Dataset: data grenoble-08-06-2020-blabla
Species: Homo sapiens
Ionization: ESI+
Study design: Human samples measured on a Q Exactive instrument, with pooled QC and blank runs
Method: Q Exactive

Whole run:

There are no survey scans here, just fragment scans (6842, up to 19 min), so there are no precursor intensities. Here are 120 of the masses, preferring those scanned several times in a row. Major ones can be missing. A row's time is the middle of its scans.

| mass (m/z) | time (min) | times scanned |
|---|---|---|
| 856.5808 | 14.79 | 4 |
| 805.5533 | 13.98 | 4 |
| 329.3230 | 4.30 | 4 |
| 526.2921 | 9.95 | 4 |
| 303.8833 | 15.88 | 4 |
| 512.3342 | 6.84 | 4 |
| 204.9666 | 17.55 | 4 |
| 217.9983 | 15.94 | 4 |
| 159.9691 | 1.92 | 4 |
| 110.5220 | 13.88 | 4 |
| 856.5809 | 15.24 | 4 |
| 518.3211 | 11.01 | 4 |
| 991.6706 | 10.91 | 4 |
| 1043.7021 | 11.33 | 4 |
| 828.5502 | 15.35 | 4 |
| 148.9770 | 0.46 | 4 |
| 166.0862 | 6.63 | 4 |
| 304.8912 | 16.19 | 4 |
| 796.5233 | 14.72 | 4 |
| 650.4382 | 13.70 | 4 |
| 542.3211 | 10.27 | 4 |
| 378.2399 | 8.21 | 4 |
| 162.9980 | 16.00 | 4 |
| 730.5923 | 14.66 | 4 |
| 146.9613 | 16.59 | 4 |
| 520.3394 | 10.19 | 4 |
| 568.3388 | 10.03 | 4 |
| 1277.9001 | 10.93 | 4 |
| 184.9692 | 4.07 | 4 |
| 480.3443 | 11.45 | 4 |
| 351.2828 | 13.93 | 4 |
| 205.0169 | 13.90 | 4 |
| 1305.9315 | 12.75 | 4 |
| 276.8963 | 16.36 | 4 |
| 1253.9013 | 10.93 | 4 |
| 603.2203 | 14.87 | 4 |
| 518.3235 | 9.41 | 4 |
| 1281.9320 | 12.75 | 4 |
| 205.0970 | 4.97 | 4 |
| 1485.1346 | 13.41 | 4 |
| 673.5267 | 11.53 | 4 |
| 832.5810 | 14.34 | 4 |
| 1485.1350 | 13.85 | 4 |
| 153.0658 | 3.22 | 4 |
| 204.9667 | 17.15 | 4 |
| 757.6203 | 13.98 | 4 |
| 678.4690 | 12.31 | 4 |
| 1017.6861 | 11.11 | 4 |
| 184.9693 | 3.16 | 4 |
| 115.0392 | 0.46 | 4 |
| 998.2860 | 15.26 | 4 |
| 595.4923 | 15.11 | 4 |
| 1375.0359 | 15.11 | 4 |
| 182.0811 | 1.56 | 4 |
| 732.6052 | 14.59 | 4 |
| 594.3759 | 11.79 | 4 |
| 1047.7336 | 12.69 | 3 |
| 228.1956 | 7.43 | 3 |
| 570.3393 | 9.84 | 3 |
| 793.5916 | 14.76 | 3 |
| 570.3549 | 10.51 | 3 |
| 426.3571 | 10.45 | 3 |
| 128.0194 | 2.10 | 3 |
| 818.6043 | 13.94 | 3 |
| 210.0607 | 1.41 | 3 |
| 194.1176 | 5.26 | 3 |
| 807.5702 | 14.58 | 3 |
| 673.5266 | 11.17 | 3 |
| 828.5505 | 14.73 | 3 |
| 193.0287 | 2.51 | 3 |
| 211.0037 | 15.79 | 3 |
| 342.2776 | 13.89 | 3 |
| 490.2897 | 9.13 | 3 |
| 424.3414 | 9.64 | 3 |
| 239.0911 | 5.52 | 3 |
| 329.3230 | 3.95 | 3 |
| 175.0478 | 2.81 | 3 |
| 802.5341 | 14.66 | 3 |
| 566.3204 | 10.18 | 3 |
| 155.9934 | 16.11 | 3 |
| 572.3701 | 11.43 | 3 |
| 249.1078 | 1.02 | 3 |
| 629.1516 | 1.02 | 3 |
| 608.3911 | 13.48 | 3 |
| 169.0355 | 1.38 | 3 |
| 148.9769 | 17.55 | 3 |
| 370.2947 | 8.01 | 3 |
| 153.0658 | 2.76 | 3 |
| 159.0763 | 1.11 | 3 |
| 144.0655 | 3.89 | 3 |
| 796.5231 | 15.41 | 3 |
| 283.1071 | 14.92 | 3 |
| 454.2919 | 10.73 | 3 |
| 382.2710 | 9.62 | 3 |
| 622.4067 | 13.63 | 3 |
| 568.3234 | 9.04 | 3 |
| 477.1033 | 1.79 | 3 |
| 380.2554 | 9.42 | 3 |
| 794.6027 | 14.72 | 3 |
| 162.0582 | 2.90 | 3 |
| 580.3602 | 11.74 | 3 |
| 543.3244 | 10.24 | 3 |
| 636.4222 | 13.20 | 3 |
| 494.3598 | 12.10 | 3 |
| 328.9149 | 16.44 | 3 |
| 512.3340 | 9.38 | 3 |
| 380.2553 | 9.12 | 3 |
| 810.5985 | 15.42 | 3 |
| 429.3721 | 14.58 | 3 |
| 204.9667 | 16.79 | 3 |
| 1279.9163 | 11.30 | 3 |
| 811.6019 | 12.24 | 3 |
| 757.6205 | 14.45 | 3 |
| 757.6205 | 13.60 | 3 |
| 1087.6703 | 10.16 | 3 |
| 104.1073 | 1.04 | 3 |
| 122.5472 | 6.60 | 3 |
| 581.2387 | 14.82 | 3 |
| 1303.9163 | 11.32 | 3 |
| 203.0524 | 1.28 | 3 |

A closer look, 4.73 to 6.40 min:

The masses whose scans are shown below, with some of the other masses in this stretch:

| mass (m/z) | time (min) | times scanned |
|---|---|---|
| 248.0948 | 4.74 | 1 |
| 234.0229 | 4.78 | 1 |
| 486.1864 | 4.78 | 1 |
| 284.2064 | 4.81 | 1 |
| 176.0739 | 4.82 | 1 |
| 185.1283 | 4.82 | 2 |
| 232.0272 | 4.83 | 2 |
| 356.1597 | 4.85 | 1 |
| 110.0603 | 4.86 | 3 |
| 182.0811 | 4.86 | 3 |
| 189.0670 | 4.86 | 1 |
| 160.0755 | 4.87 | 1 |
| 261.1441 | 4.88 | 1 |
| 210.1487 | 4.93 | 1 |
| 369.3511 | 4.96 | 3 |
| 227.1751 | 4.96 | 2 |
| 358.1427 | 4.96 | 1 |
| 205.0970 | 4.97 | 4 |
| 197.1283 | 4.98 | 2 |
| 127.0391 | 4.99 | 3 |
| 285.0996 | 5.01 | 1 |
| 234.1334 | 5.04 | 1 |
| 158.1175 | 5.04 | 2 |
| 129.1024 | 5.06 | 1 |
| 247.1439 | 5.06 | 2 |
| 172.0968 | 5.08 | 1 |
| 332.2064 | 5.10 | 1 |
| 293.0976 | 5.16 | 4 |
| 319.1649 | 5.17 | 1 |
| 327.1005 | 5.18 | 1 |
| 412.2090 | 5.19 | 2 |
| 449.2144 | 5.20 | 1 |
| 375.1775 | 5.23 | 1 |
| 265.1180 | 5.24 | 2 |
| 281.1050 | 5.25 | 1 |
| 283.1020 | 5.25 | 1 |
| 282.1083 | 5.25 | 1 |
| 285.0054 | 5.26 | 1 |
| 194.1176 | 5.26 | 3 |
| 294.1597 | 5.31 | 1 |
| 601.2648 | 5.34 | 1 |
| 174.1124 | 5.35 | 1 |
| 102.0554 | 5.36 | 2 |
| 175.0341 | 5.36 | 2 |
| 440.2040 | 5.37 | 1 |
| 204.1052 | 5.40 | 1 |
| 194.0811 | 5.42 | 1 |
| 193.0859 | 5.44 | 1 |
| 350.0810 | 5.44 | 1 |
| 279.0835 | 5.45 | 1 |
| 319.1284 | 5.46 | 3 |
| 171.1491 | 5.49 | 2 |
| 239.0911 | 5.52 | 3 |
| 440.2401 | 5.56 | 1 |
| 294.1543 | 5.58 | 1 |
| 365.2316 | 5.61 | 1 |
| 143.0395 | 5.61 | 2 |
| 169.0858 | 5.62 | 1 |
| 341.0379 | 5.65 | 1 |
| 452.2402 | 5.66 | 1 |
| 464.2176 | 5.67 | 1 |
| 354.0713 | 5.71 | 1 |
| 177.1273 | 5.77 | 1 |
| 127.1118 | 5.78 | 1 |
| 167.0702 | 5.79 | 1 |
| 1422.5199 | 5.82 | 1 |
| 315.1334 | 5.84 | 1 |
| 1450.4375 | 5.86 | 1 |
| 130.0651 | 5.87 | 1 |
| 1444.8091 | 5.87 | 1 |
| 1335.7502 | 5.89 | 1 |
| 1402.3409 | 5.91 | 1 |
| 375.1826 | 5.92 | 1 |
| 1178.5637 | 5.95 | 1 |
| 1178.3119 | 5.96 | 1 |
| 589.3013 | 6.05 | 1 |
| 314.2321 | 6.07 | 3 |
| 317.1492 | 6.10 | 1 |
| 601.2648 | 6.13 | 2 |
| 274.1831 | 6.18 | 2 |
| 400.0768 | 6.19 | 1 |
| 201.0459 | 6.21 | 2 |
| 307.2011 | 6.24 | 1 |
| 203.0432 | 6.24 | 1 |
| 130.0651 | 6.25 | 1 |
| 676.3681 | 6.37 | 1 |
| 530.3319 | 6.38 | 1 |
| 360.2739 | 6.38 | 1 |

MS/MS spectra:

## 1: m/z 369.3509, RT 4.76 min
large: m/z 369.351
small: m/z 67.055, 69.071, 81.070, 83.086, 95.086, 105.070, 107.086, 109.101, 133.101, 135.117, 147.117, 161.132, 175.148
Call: Ion formula C27H45+; adduct and structure open. Estimated probability 1.00.
Assigned peaks:
67.055: C5H7+
69.071: C5H9+
81.070: C6H9+
83.086: C6H11+
95.086: C7H11+
105.070: C8H9+
107.086: C8H11+
109.101: C8H13+
133.101: C10H13+
135.117: C10H15+
147.117: C11H15+
161.132: C12H17+
175.148: C13H19+
369.351: precursor

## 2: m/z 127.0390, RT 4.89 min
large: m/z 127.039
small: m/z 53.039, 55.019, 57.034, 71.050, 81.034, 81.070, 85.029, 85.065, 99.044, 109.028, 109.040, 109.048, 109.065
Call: Ion formula C6H7O3+; adduct and structure open. Estimated probability 1.00. Likely class: Pyrans.
Assigned peaks:
53.039: C4H5+ (loss of C2H2O3)
55.019: C3H3O+ (loss of C3H4O2)
57.034: C3H5O+ (loss of C3H2O2)
71.050: C4H7O+ (loss of C2O2)
81.034: C5H5O+ (loss of CH2O2)
85.029: C4H5O2+ (loss of C2H2O)
99.044: C5H7O2+ (loss of CO)
109.028: C6H5O2+ (loss of H2O)
127.039: precursor

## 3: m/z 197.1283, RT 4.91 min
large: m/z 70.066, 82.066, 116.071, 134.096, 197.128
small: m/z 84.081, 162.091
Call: Ion formula C10H17N2O2+; adduct and structure open. Estimated probability 1.00.
Assigned peaks:
70.066: C4H8N+
82.066: C5H8N+
84.081: C5H10N+
116.071: C5H10NO2+ (loss of C5H7N)
134.096: C9H12N+ (loss of CH5NO2)
162.091: C10H12NO+ (loss of H2O + NH3)
197.128: precursor

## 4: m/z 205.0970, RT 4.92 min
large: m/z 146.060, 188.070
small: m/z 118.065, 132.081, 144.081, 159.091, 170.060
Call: Ion formula C11H13N2O2+; adduct and structure open. Estimated probability 1.00.
Assigned peaks:
118.065: C8H8N+ (loss of C3H5NO2)
132.081: C9H10N+ (loss of C2H3NO2)
144.081: C10H10N+ (loss of CH3NO2)
146.060: C9H8NO+ (loss of C2H5NO)
159.091: C10H11N2+ (loss of CH2O2)
170.060: C11H8NO+ (loss of H2O + NH3)
188.070: C11H10NO2+ (loss of NH3)

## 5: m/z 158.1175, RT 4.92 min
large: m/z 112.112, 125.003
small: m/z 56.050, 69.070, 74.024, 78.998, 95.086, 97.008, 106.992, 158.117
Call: Ion formula C8H16NO2+; adduct and structure open. Estimated probability 0.99.
Assigned peaks:
56.050: C3H6N+
69.070: C5H9+ (loss of C3H7NO2)
74.024: C2H4NO2+ (loss of C6H12)
95.086: C7H11+ (loss of CH5NO2)
112.112: C7H14N+ (loss of CH2O2)
158.117: precursor
Possible structures for C8H15NO2 [M+H]+ (probability):
2-aminooct-5-enoic acid, CCC=CCCC(N)C(=O)O: 28%
5-propylpyrrolidine-2-carboxylic acid, CCCC1CCC(C(=O)O)N1: 4%
none of these: 68%

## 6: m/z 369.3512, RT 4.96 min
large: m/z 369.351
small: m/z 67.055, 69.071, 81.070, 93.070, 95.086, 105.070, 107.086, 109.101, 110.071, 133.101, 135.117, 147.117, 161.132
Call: Ion formula C27H45+; adduct and structure open. Estimated probability 1.00. Likely class: Steroids and steroid derivatives.
Assigned peaks:
67.055: C5H7+
69.071: C5H9+
81.070: C6H9+
93.070: C7H9+
95.086: C7H11+
105.070: C8H9+
107.086: C8H11+
109.101: C8H13+
133.101: C10H13+
135.117: C10H15+
147.117: C11H15+
161.132: C12H17+
369.351: precursor

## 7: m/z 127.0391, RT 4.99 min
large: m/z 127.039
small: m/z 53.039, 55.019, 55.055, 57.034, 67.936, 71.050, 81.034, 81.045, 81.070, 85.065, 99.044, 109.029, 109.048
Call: Ion formula C6H7O3+; adduct and structure open. Estimated probability 1.00.
Assigned peaks:
53.039: C4H5+ (loss of C2H2O3)
55.019: C3H3O+ (loss of C3H4O2)
55.055: C4H7+ (loss of C2O3)
57.034: C3H5O+ (loss of C3H2O2)
71.050: C4H7O+ (loss of C2O2)
81.034: C5H5O+ (loss of CH2O2)
99.044: C5H7O2+ (loss of CO)
109.029: C6H5O2+ (loss of H2O)
127.039: precursor

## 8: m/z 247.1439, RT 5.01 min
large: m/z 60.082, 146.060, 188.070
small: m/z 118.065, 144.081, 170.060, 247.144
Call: C14H19N2O2, seen as [M]+; assigned to Hypaphorine, C[N+](C)(C)C(Cc1c[nH]c2ccccc12)C(=O)O. Estimated probability 0.90. Likely class: Carboxylic acids and derivatives.
Assigned peaks:
60.082: C3H10N+ protonated trimethylamine
118.065: C8H8N+ from *c1c[nH]c2ccccc12
144.081: C10H10N+
146.060: C9H8NO+
170.060: C11H8NO+
188.070: C11H10NO2+ from *C(Cc1c[nH]c2ccccc12)C(=O)O
247.144: precursor
Possible structures for C14H19N2O2 [M]+ (probability):
Hypaphorine, C[N+](C)(C)C(Cc1c[nH]c2ccccc12)C(=O)O: 90%
none of these: 10%

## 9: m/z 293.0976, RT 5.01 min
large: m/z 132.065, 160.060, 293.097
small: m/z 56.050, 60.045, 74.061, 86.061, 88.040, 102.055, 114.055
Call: EDTA, C10H16N2O8, [M+H]+, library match (level 2). SMILES O=C(O)CN(CCN(CC(=O)O)CC(=O)O)CC(=O)O.
Assigned peaks:
56.050: C3H6N+
60.045: C2H6NO+
74.061: C3H8NO+
86.061: C4H8NO+
88.040: C3H6NO2+
102.055: C4H8NO2+
114.055: C5H8NO2+
132.065: C5H10NO3+
160.060: C6H10NO4+ from *CCN(CC(=O)O)CC(=O)O
293.097: precursor

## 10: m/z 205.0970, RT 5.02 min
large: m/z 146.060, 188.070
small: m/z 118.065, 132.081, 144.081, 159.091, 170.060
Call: [M+H]+ of Tryptophan (C11H12N2O2); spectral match. NC(Cc1c[nH]c2ccccc12)C(=O)O Alternative with the same formula: O=C(O)CNCc1c[nH]c2ccccc12.
Assigned peaks:
118.065: C8H8N+ (loss of C3H5NO2)
132.081: C9H10N+ (loss of C2H3NO2)
144.081: C10H10N+ (loss of CH3NO2)
146.060: C9H8NO+ (loss of C2H5NO)
159.091: C10H11N2+ (loss of CH2O2)
170.060: C11H8NO+ (loss of H2O + NH3)
188.070: C11H10NO2+ (loss of NH3)

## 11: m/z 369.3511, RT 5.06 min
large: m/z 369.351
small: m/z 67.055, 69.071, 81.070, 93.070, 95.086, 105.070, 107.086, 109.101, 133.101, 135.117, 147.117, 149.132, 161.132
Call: Ion formula C27H45+; adduct and structure open. Estimated probability 1.00.
Assigned peaks:
67.055: C5H7+
69.071: C5H9+
81.070: C6H9+
93.070: C7H9+
95.086: C7H11+
105.070: C8H9+
107.086: C8H11+
109.101: C8H13+
133.101: C10H13+
135.117: C10H15+
147.117: C11H15+
149.132: C11H17+
161.132: C12H17+
369.351: precursor
Possible structures (probability):
Cholestan-3-One, CC(C)CCCC(C)C1CCC2C3CCC4CC(=O)CCC4(C)C3CCC12C as [M+H-H2O]+: 18%
5-beta-cholestan-3-beta,6-beta-diol, CC(C)CCCC(C)C1CCC2C3CC(O)C4CC(O)CCC4(C)C3CCC12C as [M+H-2H2O]+: 7%
5beta-cholestane-3alpha,7alpha-diol, CC(C)CCCC(C)C1CCC2C3C(O)CC4CC(O)CCC4(C)C3CCC12C as [M+H-2H2O]+: 6%
5alpha-Hydroxycholesterol, CC(C)CCCC(C)C1CCC2C3CCC4(O)CC(O)CCC4(C)C3CCC12C as [M+H-2H2O]+: 6%
CC(C)CCCC(C)C1CCC2C3CCC4CC(O)CC(O)C4(C)C3CCC12C as [M+H-2H2O]+: 5%
none of these: 58%

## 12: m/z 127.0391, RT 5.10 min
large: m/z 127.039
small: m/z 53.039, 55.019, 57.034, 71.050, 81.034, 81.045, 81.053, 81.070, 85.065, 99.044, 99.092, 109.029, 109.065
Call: Ion formula C6H7O3+; adduct and structure open. Estimated probability 1.00.
Assigned peaks:
53.039: C4H5+ (loss of C2H2O3)
55.019: C3H3O+ (loss of C3H4O2)
57.034: C3H5O+ (loss of C3H2O2)
71.050: C4H7O+ (loss of C2O2)
81.034: C5H5O+ (loss of CH2O2)
99.044: C5H7O2+ (loss of CO)
109.029: C6H5O2+ (loss of H2O)
127.039: precursor

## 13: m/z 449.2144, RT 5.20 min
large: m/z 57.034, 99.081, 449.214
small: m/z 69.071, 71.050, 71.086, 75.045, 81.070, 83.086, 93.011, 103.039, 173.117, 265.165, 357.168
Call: By mass alone: 173.117 C9H17O3+, 103.039 C4H7O3+, 99.081 C6H11O+, 83.086 C6H11+, 81.070 C6H9+, 75.045 C3H7O2+, 71.086 C5H11+, 71.050 C4H7O+, 69.071 C5H9+.

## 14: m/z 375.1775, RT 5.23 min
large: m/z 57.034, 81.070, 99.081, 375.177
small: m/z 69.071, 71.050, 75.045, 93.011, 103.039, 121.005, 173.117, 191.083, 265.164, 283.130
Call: By mass alone: 103.039 C4H7O3+, 99.081 C6H11O+, 81.070 C6H9+, 75.045 C3H7O2+, 71.050 C4H7O+, 69.071 C5H9+.

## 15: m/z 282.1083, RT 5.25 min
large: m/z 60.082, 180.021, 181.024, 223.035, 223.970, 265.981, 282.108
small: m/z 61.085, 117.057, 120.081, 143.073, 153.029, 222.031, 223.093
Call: Ion formula C14H18ClN2O2+; adduct and structure open. The selected precursor is its M+1 isotope peak.

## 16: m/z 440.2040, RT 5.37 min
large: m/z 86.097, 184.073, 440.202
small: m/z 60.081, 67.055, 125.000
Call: By mass alone: 86.097 C5H12N+, 60.081 C3H10N+. Candidate ion formulas, none certain: C23H31NNaO6+ 0.32.

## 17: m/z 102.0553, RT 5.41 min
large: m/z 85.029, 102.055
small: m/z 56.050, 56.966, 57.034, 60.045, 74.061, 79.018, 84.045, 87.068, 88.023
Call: Ion C4H8NO2+, likely [M+H]+ of C4H7NO2; structure open. Estimated probability 0.75.
Assigned peaks:
56.050: C3H6N+ (loss of CH2O2)
57.034: C3H5O+ (loss of CH3NO)
60.045: C2H6NO+ (loss of C2H2O)
74.061: C3H8NO+ (loss of CO)
84.045: C4H6NO+ (loss of H2O)
85.029: C4H5O2+ (loss of NH3)
102.055: precursor
Possible structures for C4H7NO2 [M+H]+ (probability):
Acetoacetamide, CC(=O)CC(N)=O: 27%
none of these: 73%

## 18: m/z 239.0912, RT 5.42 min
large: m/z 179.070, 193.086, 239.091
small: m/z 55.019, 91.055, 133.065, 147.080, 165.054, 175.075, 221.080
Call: Ion C12H15O5+, likely [M+H]+ of C12H14O5; structure open. Estimated probability 0.80.
Assigned peaks:
55.019: C3H3O+
91.055: C7H7+
133.065: C9H9O+
147.080: C10H11O+ (loss of C2H4O4)
165.054: C9H9O3+ (loss of C3H6O2)
175.075: C11H11O2+ (loss of CH2O2 + H2O)
179.070: C10H11O3+ (loss of C2H4O2)
193.086: C11H13O3+ (loss of CH2O2)
221.080: C12H13O4+ (loss of H2O)
239.091: precursor
Possible structures for C12H14O5 [M+H]+ (probability):
3-carboxy-4-methyl-5-propylene-2-furanpropanoic acid, CC=Cc1oc(CCC(=O)O)c(C(=O)O)c1C: 40%
3,4-dimethyl-5-carboxyethyl-2-furanacrylic acid, Cc1c(C=CC(=O)O)oc(CCC(=O)O)c1C: 5%
none of these: 55%

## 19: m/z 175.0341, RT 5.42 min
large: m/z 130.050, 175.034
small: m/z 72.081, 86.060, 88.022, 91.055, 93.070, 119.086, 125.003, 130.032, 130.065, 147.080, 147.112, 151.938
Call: No annotation.

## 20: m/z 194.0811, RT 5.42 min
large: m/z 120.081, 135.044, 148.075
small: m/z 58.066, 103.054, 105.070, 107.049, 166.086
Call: [M+H]+ of C10H11NO3; best candidate, uncertain: Phenylacetylglycine, O=C(O)CNC(=O)Cc1ccccc1. Estimated probability 0.62.
Assigned peaks:
58.066: C3H8N+
103.054: C8H7+ (loss of C2H5NO3)
105.070: C8H9+ (loss of C2H3NO3)
107.049: C7H7O+ (loss of C3H5NO2)
120.081: C8H10N+ (loss of C2H2O3)
135.044: C8H7O2+ (loss of C2H5NO)
148.075: C9H10NO+ (loss of CH2O2)
166.086: C9H12NO2+ (loss of CO)
Possible structures for C10H11NO3 [M+H]+ (probability):
Phenylacetylglycine, O=C(O)CNC(=O)Cc1ccccc1: 62%
N-Formyl-phenylalanine, O=CNC(Cc1ccccc1)C(=O)O: 8%
none of these: 30%

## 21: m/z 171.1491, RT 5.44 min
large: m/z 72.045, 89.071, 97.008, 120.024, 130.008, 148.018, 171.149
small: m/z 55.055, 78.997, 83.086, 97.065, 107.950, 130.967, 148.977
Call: Ion C9H19N2O+, likely [M+H]+ of C9H18N2O; structure open.

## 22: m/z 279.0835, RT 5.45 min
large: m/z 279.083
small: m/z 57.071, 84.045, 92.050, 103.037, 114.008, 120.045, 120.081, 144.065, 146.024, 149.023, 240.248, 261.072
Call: By mass alone: 120.081 C8H10N+, 84.045 C4H6NO+, 57.071 C4H9+. Commonly read as 84.045 (glutamate or glutamine fragment), though other structures fit.

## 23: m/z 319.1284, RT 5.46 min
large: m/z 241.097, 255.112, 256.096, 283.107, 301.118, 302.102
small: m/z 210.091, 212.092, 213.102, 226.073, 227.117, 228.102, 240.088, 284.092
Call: Ion formula C16H19N2O5+; adduct and structure open.

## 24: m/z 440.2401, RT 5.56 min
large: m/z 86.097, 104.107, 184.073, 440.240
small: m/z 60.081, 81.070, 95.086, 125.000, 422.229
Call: Tentatively the lipid PC 11:0 (C19H38NO8P, [M+H]+). Estimated probability 0.95.
Assigned peaks:
60.081: C3H10N+
81.070: C6H9+
86.097: C5H12N+
95.086: C7H11+
104.107: C5H14NO+
125.000: C2H6O4P+
184.073: C5H15NO4P+
440.240: precursor

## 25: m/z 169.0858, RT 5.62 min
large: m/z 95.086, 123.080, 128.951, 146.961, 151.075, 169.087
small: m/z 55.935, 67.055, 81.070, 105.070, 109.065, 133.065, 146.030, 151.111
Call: Ion C9H13O3+, likely [M+H]+ of C9H12O3; structure open. Estimated probability 0.71.
Assigned peaks:
67.055: C5H7+
81.070: C6H9+ (loss of C3H4O3)
95.086: C7H11+ (loss of C2H2O3)
105.070: C8H9+ (loss of CH2O2 + H2O)
109.065: C7H9O+ (loss of C2H4O2)
123.080: C8H11O+ (loss of CH2O2)
133.065: C9H9O+ (loss of 2 H2O)
151.075: C9H11O2+ (loss of H2O)
169.087: precursor
Possible structures for C9H12O3 [M+H]+ (probability):
Epoxyoxophorone, CC1(C)CC(=O)C2OC2(C)C1=O: 17%
none of these: 83%

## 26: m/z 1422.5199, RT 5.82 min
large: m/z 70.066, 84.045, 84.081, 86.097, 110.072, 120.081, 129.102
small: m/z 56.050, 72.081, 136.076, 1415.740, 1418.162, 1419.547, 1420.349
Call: By mass alone: 136.076 C8H10NO+, 129.102 C6H13N2O+, 120.081 C8H10N+, 110.072 C5H8N3+, 86.097 C5H12N+, 84.081 C5H10N+, 84.045 C4H6NO+, 72.081 C4H10N+, 70.066 C4H8N+. Commonly read as 136.076 (tyrosine immonium), 120.081 (phenylalanine immonium), 110.072 (histidine immonium), though other structures fit.

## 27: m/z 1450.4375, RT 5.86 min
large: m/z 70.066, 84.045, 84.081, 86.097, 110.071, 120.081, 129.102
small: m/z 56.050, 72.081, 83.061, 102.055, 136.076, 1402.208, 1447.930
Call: By mass alone: 136.076 C8H10NO+, 129.102 C6H13N2O+, 120.081 C8H10N+, 110.071 C5H8N3+, 102.055 C4H8NO2+, 86.097 C5H12N+, 84.081 C5H10N+, 84.045 C4H6NO+, 83.061 C4H7N2+, 72.081 C4H10N+, 70.066 C4H8N+. Commonly read as 120.081 (phenylalanine immonium), 110.071 (histidine immonium), 86.097 (leucine or isoleucine immonium), though other structures fit.

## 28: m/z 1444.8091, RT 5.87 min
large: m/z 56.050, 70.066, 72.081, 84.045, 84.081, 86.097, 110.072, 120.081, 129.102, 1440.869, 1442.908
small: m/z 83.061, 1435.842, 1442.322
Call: By mass alone: 129.102 C6H13N2O+, 120.081 C8H10N+, 110.072 C5H8N3+, 86.097 C5H12N+, 84.081 C5H10N+, 84.045 C4H6NO+, 83.061 C4H7N2+, 72.081 C4H10N+, 70.066 C4H8N+. Commonly read as 120.081 (phenylalanine immonium), 110.072 (histidine immonium), 86.097 (leucine or isoleucine immonium), though other structures fit.

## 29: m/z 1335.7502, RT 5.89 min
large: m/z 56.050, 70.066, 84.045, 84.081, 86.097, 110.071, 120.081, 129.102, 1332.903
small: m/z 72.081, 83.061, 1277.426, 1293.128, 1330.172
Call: By mass alone: 129.102 C6H13N2O+, 120.081 C8H10N+, 110.071 C5H8N3+, 86.097 C5H12N+, 84.081 C5H10N+, 84.045 C4H6NO+, 83.061 C4H7N2+, 72.081 C4H10N+, 70.066 C4H8N+. Commonly read as 120.081 (phenylalanine immonium), 110.071 (histidine immonium), 86.097 (leucine or isoleucine immonium), though other structures fit.

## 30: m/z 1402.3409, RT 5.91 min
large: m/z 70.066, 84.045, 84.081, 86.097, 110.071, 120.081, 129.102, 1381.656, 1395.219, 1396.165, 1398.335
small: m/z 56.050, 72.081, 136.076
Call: By mass alone: 129.102 C6H13N2O+, 120.081 C8H10N+, 110.071 C5H8N3+, 86.097 C5H12N+, 84.081 C5H10N+, 84.045 C4H6NO+, 72.081 C4H10N+, 70.066 C4H8N+. Commonly read as 120.081 (phenylalanine immonium), 110.071 (histidine immonium), 86.097 (leucine or isoleucine immonium), though other structures fit.

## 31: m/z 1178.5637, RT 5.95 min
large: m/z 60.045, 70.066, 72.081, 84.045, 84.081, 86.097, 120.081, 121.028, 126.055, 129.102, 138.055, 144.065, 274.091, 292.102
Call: By mass alone: 144.065 C6H10NO3+, 129.102 C6H13N2O+, 126.055 C6H8NO2+, 120.081 C8H10N+, 86.097 C5H12N+, 84.081 C5H10N+, 84.045 C4H6NO+, 72.081 C4H10N+, 70.066 C4H8N+. Commonly read as 120.081 (phenylalanine immonium), 86.097 (leucine or isoleucine immonium), 84.081 (lysine or pipecolate immonium), though other structures fit.

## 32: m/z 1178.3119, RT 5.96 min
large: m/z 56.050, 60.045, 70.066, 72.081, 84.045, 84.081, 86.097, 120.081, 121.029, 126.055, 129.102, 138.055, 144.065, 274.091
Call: By mass alone: 144.065 C6H10NO3+, 138.055 C7H8NO2+, 129.102 C6H13N2O+, 126.055 C6H8NO2+, 120.081 C8H10N+, 86.097 C5H12N+, 84.081 C5H10N+, 84.045 C4H6NO+, 72.081 C4H10N+, 70.066 C4H8N+. Commonly read as 120.081 (phenylalanine immonium), 86.097 (leucine or isoleucine immonium), 84.081 (lysine or pipecolate immonium), though other structures fit.

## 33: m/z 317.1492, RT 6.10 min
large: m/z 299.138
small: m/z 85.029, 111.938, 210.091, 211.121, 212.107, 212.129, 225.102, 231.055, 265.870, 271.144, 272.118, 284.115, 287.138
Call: Best ion formula, uncertain: C17H21N2O4+. Another ion of the same compound would help confirm this.

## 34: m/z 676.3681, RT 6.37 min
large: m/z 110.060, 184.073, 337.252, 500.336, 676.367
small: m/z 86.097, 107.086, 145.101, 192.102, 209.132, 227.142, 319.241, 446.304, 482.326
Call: Best ion formula, uncertain: C36H54NO11+. Estimated probability 0.51.
Assigned peaks:
86.097: C5H12N+
107.086: C8H11+
110.060: C6H8NO+
145.101: C11H13+
192.102: C11H14NO2+
209.132: C16H17+
446.304: C27H42O5+•
482.326: C30H44NO4+
500.336: C27H48O8+•
676.367: precursor

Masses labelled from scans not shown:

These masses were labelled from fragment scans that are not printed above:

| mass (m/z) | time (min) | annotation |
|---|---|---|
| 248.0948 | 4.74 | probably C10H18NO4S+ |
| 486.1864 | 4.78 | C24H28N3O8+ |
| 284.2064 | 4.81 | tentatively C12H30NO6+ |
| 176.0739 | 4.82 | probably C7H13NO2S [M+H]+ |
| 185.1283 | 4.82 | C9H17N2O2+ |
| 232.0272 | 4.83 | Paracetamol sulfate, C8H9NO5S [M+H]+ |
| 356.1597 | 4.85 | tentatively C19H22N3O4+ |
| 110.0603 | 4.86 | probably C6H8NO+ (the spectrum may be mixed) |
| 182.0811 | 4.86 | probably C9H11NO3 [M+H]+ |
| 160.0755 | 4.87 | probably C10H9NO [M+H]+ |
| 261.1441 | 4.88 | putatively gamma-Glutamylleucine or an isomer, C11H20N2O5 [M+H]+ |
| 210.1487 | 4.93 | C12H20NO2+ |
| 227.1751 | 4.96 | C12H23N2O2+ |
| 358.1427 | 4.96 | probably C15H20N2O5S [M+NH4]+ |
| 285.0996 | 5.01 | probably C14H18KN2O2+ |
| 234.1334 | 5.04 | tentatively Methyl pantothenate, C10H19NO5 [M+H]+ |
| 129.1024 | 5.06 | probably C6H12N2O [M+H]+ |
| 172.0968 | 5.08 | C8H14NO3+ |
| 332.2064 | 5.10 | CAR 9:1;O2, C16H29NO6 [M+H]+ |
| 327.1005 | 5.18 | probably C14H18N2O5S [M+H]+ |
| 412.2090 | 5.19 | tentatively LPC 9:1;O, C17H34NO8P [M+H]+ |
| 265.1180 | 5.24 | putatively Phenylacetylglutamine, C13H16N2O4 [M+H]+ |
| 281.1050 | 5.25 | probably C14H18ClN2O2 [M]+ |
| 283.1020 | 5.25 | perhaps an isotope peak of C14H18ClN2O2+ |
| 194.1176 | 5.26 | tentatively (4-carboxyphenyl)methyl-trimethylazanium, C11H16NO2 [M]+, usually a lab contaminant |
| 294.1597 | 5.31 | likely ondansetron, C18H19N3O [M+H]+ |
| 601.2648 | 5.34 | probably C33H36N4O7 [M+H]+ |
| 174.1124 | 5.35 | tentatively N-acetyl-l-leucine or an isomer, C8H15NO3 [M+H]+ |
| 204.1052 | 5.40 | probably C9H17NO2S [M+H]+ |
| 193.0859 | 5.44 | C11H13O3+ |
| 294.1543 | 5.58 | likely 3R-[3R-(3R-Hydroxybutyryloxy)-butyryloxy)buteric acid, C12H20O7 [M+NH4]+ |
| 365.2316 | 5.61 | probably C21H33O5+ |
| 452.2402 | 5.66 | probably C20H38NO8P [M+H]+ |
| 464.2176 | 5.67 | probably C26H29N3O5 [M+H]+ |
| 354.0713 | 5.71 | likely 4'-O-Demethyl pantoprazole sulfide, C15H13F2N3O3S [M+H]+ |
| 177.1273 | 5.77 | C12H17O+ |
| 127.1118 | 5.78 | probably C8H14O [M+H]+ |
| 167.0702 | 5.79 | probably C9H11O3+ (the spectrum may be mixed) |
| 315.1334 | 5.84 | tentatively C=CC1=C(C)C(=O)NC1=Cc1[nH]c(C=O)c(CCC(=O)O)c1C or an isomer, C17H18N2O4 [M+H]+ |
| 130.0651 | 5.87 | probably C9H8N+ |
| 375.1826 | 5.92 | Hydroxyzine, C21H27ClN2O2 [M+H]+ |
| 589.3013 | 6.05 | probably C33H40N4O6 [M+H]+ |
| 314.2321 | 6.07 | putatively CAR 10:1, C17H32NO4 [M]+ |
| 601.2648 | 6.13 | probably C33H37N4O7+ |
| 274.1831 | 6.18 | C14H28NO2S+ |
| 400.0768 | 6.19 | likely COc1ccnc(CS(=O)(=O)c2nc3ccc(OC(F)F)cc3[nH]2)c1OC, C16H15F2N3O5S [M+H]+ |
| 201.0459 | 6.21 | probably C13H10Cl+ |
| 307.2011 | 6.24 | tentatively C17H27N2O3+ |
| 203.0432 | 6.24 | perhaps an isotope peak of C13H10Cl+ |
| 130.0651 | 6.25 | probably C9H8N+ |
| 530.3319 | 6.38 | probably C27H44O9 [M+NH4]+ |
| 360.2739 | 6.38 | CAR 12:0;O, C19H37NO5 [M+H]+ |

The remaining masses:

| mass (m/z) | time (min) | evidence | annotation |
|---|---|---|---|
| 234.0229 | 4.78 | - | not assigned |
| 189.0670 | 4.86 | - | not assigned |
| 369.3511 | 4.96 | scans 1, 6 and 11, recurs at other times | C27H45+ (perhaps background, or a peak's tail) |
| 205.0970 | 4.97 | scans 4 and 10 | putatively Tryptophan or an isomer, C11H12N2O2 [M+H]+ |
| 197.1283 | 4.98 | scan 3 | C10H17N2O2+ |
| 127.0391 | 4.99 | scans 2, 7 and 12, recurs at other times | C6H7O3+ (perhaps background, or a peak's tail) |
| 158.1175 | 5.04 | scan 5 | C8H16NO2+ |
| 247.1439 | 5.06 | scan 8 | Hypaphorine, C14H19N2O2 [M]+ |
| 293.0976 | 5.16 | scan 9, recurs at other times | putatively EDTA, C10H16N2O8 [M+H]+, usually a lab contaminant (perhaps background, or a peak's tail) |
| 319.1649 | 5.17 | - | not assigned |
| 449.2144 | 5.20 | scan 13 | not assigned |
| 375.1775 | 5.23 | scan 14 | not assigned |
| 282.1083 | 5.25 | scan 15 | perhaps an isotope peak of C14H18ClN2O2+ |
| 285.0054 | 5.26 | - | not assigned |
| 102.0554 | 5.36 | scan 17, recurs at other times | probably C4H7NO2 [M+H]+ (perhaps background, or a peak's tail) |
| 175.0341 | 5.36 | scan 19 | not assigned |
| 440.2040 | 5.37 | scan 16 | not assigned |
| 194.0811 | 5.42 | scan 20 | tentatively Phenylacetylglycine, C10H11NO3 [M+H]+ |
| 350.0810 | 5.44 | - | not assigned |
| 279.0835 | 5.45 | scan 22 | not assigned |
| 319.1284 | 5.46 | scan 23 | probably C16H19N2O5+ |
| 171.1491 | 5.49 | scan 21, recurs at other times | probably C9H18N2O [M+H]+ (perhaps background, or a peak's tail) |
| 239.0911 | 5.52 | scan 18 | probably C12H14O5 [M+H]+ |
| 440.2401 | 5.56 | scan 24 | tentatively PC 11:0, C19H38NO8P [M+H]+ |
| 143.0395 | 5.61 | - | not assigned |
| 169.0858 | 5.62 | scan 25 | probably C9H12O3 [M+H]+ |
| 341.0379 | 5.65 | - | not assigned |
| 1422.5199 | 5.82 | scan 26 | not assigned |
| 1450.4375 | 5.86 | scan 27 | not assigned |
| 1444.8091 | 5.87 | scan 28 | not assigned |
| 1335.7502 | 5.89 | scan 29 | not assigned |
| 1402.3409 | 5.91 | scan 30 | not assigned |
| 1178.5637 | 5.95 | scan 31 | not assigned |
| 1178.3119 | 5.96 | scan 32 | not assigned |
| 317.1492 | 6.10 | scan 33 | tentatively C17H21N2O4+ |
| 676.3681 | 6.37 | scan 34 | tentatively C36H54NO11+ |